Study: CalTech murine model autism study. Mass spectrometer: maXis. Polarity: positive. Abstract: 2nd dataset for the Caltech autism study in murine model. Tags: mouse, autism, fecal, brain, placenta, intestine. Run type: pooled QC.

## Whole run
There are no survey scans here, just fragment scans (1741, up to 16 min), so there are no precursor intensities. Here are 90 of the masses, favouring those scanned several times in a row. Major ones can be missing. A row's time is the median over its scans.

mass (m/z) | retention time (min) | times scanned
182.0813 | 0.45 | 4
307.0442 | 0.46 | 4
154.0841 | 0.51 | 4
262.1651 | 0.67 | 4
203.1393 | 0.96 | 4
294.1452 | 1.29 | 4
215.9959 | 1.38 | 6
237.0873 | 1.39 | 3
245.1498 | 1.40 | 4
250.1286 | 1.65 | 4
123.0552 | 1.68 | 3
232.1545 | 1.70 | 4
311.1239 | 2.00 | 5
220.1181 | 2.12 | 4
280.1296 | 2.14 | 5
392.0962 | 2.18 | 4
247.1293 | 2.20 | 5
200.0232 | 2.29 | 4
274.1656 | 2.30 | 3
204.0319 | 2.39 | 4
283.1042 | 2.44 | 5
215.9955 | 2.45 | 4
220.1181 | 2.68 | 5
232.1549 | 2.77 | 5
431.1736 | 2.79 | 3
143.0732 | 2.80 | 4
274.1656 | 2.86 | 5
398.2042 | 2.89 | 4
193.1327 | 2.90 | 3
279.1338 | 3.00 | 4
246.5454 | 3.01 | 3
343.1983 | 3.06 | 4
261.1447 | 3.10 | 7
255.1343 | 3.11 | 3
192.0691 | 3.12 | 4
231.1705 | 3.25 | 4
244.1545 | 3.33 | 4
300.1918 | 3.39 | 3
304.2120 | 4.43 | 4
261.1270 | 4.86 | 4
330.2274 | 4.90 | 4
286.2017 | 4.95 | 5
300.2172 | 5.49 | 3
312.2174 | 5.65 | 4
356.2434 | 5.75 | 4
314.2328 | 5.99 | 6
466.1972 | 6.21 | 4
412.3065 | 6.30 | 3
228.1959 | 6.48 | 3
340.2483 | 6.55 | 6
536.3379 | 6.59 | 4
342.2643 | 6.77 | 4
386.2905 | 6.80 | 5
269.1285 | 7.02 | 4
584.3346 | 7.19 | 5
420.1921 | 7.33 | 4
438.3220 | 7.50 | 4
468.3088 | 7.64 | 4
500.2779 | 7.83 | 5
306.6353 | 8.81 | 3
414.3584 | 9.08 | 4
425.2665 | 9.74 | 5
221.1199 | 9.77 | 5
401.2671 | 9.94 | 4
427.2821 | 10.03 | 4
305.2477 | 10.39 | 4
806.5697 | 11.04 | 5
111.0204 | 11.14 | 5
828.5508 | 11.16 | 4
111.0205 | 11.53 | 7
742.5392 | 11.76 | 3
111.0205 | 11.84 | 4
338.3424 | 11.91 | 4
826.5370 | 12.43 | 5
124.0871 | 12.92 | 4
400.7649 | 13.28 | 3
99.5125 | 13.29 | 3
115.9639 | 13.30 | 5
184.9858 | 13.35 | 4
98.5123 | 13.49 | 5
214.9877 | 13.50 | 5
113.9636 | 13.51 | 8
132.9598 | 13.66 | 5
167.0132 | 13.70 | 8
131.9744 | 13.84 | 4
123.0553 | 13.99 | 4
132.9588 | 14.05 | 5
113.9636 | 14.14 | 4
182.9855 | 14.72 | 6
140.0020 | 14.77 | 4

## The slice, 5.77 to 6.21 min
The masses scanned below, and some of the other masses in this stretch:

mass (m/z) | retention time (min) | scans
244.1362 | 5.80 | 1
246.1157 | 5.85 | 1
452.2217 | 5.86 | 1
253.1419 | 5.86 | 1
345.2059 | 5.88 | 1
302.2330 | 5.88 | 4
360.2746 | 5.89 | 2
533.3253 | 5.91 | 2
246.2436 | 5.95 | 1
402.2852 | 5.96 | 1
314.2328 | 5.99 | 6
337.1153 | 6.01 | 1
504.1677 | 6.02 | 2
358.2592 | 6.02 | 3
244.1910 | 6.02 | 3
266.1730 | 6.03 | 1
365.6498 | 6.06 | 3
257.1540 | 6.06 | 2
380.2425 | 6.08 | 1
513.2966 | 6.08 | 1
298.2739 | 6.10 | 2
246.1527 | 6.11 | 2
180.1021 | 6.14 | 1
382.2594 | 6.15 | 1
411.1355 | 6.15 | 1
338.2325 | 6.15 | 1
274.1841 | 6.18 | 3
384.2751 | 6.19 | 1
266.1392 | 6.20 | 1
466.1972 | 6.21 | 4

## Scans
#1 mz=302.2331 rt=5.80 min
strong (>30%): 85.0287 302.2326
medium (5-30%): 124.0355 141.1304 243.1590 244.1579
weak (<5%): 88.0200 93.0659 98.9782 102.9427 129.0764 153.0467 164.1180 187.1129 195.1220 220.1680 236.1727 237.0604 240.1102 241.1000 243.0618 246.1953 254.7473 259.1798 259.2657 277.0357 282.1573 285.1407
Composition C16H32NO4+; not identified further. Confidence 0.97. Likely class: Fatty Acyls.
Fragment ions:
302.2326 C16H32NO4+ precursor
243.1590 C13H23O4+
85.0287 C4H5O2+

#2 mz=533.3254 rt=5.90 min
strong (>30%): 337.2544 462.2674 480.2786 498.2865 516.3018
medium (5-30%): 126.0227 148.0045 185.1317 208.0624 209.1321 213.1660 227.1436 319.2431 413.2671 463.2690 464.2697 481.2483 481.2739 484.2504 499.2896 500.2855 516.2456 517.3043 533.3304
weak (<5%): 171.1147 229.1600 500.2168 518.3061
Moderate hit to Taurocholic acid, S(=O)(=O)(O)CCNC(=O)CCC(C)C1CCC2C3C(O)CC4CC(O)CCC4(C)C3CC(O)C12C; C26H45NO7S as [M+NH4]+. The formula is firmer than the structure.
Fragment ions:
533.3304 C26H49N2O7S+ precursor
516.3018 C26H46NO7S+
480.2786 C26H42NO5S+
462.2674 C26H40NO4S+
337.2544 C24H33O+
227.1436 C16H19O+
126.0227 C2H8NO3S+

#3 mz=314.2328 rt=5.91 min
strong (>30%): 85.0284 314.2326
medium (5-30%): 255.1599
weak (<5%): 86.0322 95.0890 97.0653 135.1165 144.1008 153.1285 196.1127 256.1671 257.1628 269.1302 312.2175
[M+H]+ of CAR 10:1, C17H31NO4 (rule-based lipid annotation). Double-bond position and branching are not determined.
Fragment ions:
314.2326 C17H32NO4+ precursor
255.1599 C14H23O4+
153.1285 C10H17O+
135.1165 C10H15+
85.0284 C4H5O2+

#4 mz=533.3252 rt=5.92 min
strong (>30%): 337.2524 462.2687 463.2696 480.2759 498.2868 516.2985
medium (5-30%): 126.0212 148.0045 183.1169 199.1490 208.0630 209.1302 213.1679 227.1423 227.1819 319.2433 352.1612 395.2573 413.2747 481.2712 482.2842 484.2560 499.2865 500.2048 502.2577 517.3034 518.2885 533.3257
Level 3: C26H45NO7S | [M+NH4]+ | Taurocholic acid or isomer | CC(CCC(=O)NCCS(=O)(=O)O)C1CCC2C3C(O)CC4CC(O)CCC4(C)C3CC(O)C12C.
Fragment ions:
533.3257 C26H49N2O7S+ precursor
516.2985 C26H46NO7S+
498.2868 C26H44NO6S+
462.2687 C26H40NO4S+
227.1423 C16H19O+
213.1679 C13H25S+
199.1490 C15H19+

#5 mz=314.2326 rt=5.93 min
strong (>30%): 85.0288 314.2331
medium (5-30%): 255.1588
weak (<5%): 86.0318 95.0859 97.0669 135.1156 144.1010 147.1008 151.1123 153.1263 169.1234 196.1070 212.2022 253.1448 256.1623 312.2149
CAR 10:1, C17H31NO4, [M+H]+; acylcarnitine by its class-specific fragments.
Fragment ions:
314.2331 C17H32NO4+ precursor
255.1588 C14H23O4+
95.0859 C7H11+
85.0288 C4H5O2+

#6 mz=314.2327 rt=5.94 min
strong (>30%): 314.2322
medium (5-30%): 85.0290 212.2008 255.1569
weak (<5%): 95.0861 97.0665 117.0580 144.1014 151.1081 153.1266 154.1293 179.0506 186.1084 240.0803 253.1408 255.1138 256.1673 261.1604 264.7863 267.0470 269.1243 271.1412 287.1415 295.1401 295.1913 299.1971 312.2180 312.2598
Composition C17H32NO4+; not identified further. Confidence 0.98.
Fragment ions:
314.2322 C17H32NO4+ precursor
212.2008 C13H26NO+
153.1266 C10H17O+
144.1014 C7H14NO2+
85.0290 C4H5O2+

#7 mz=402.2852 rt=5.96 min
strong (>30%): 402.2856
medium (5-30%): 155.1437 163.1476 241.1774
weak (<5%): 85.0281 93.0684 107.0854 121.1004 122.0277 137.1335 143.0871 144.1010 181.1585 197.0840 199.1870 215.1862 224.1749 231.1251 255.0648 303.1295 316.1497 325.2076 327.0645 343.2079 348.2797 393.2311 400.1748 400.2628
Low-mass fragments fit 163.1476 C12H19+, 155.1437 C10H19O+, 107.0854 C8H11+, 85.0281 C4H5O2+.

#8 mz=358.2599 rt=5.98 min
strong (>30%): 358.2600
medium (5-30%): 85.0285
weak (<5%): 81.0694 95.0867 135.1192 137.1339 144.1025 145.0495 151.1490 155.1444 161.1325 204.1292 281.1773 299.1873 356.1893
Lipid: CAR 12:1;O (C19H35NO5, [M+H]+).
Fragment ions:
358.2600 C19H36NO5+ precursor
161.1325 C12H17+
151.1490 C11H19+
145.0495 C6H9O4+
144.1025 C7H14NO2+
85.0285 C4H5O2+
81.0694 C6H9+

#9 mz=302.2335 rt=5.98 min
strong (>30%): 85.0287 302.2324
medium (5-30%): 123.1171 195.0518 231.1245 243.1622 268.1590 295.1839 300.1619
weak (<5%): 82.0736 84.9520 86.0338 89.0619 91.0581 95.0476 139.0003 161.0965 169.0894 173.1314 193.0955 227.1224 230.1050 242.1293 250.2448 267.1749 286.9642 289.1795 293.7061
Best ion formula, uncertain: C16H32NO4+.

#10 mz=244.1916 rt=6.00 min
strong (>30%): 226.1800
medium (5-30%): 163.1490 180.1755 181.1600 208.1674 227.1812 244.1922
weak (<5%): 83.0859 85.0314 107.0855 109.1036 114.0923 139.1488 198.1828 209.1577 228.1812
Ion C13H26NO3+, likely [M+H]+ of C13H25NO3; structure open. A better scan would help confirm this. Confidence 0.73.
Chance of each structure for C13H25NO3 [M+H]+:
18% N-Undecanoylglycine, CCCCCCCCCCC(=O)NCC(=O)O
82% none of these
Fragment ions:
244.1922 C13H26NO3+ precursor
226.1800 C13H24NO2+
180.1755 C12H22N+
163.1490 C12H19+

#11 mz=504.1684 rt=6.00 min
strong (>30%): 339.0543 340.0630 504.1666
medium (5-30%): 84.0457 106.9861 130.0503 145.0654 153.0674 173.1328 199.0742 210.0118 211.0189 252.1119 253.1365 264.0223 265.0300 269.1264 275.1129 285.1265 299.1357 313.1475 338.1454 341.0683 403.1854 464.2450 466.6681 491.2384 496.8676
Low-mass fragments fit 173.1328 C13H17+, 130.0503 C5H8NO3+.

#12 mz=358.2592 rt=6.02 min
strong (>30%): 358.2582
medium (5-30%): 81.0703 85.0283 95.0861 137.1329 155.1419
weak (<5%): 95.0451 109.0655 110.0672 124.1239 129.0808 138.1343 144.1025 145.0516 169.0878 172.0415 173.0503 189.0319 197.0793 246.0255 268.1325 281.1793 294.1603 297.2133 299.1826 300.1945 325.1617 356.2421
acylcarnitine; CAR 12:1;O; C19H35NO5; [M+H]+.
Fragment ions:
358.2582 C19H36NO5+ precursor
145.0516 C9H7NO+•
144.1025 C7H14NO2+
137.1329 C10H17+
109.0655 C7H9O+
95.0861 C7H11+
85.0283 C4H5O2+
81.0703 C6H9+

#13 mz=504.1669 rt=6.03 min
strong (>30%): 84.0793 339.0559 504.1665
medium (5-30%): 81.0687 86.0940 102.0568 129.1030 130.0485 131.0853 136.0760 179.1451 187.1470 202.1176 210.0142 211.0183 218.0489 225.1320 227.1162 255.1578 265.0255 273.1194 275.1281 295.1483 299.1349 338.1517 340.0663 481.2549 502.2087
Low-mass fragments fit 136.0760 C8H10NO+, 131.0853 C10H11+, 129.1030 C6H13N2O+.

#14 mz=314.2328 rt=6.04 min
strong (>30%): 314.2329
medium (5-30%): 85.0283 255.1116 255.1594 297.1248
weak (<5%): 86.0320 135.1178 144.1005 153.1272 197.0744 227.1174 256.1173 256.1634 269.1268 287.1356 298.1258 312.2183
Composition C17H32NO4+; not identified further. Confidence 0.99.
Fragment ions:
314.2329 C17H32NO4+ precursor
255.1594 C14H23O4+
153.1272 C10H17O+
135.1178 C10H15+
85.0283 C4H5O2+

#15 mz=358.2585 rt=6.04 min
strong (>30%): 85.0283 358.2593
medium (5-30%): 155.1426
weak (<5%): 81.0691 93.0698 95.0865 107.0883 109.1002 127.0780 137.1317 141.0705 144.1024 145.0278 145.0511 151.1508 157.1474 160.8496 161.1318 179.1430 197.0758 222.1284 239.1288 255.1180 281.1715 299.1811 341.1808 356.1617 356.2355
CAR 12:1;O, C19H35NO5, [M+H]+; acylcarnitine by its class-specific fragments.
Fragment ions:
358.2593 C19H36NO5+ precursor
179.1430 C12H19O+
161.1318 C12H17+
155.1426 C10H19O+
144.1024 C7H14NO2+
137.1317 C10H17+
95.0865 C7H11+
85.0283 C4H5O2+
81.0691 C6H9+

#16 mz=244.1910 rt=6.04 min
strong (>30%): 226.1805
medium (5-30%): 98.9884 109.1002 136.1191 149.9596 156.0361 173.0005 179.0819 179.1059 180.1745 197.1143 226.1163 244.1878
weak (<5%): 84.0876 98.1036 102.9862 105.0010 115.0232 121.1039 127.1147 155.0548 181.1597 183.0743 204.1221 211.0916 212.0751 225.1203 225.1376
Composition C13H26NO3+; not identified further. Confidence 0.99.
Chance of each structure for C13H25NO3 [M+H]+:
14% N-Undecanoylglycine, CCCCCCCCCCC(=O)NCC(=O)O
86% none of these
Fragment ions:
226.1805 C13H24NO2+
181.1597 C12H21O+
180.1745 C12H22N+

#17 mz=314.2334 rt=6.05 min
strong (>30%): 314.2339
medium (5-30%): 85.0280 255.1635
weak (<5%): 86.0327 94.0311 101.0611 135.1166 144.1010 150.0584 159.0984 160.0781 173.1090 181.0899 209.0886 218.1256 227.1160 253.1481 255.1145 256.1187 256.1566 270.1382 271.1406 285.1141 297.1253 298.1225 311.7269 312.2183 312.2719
Composition C17H32NO4+; not identified further. Confidence 0.98. Likely class: Fatty Acyls. A better scan would help confirm this.
Fragment ions:
314.2339 C17H32NO4+ precursor
135.1166 C10H15+
85.0280 C4H5O2+

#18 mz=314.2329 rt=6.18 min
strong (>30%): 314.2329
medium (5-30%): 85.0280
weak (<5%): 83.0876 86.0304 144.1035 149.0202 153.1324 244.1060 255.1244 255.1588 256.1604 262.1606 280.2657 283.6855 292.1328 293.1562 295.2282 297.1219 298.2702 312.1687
Lipid: CAR 10:1 (C17H31NO4, [M+H]+).
Fragment ions:
314.2329 C17H32NO4+ precursor
255.1588 C14H23O4+
85.0280 C4H5O2+

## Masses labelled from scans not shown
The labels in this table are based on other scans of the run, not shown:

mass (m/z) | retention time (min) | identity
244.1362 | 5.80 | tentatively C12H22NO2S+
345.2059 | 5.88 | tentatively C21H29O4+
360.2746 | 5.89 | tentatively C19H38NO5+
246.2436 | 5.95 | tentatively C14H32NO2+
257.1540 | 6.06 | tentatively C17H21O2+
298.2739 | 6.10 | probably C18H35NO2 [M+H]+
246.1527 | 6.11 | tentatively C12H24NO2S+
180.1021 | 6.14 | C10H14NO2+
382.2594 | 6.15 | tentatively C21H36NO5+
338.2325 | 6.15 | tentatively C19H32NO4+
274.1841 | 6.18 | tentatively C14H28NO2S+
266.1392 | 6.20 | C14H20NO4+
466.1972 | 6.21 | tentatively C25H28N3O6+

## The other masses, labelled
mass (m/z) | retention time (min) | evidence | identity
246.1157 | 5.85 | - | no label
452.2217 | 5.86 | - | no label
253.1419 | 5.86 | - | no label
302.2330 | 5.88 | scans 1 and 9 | C16H32NO4+
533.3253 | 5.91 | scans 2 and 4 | tentatively Taurocholic acid or an isomer, C26H45NO7S [M+NH4]+
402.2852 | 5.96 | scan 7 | no label
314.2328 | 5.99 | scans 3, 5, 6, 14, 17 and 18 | CAR 10:1, C17H31NO4 [M+H]+
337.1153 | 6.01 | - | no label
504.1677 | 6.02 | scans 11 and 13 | no label
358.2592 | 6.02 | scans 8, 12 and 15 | CAR 12:1;O, C19H35NO5 [M+H]+
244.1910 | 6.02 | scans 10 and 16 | probably C13H25NO3 [M+H]+
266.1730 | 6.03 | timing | probably [M+Na]+ of the molecule that gives 244.1910 (C13H25NO3)
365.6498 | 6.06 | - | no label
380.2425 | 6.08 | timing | probably [M+Na]+ of the molecule that gives 358.2592 (CAR 12:1;O)
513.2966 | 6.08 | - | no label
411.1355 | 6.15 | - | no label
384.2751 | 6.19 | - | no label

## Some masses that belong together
- At 6.02 min, 2 masses probably come from one molecule, CAR 12:1;O (C19H35NO5): 358.2592 [M+H]+ and 380.2425 [M+Na]+.
- At 6.02 min, 2 masses probably come from one molecule, C13H25NO3: 244.1910 [M+H]+ and 266.1730 [M+Na]+.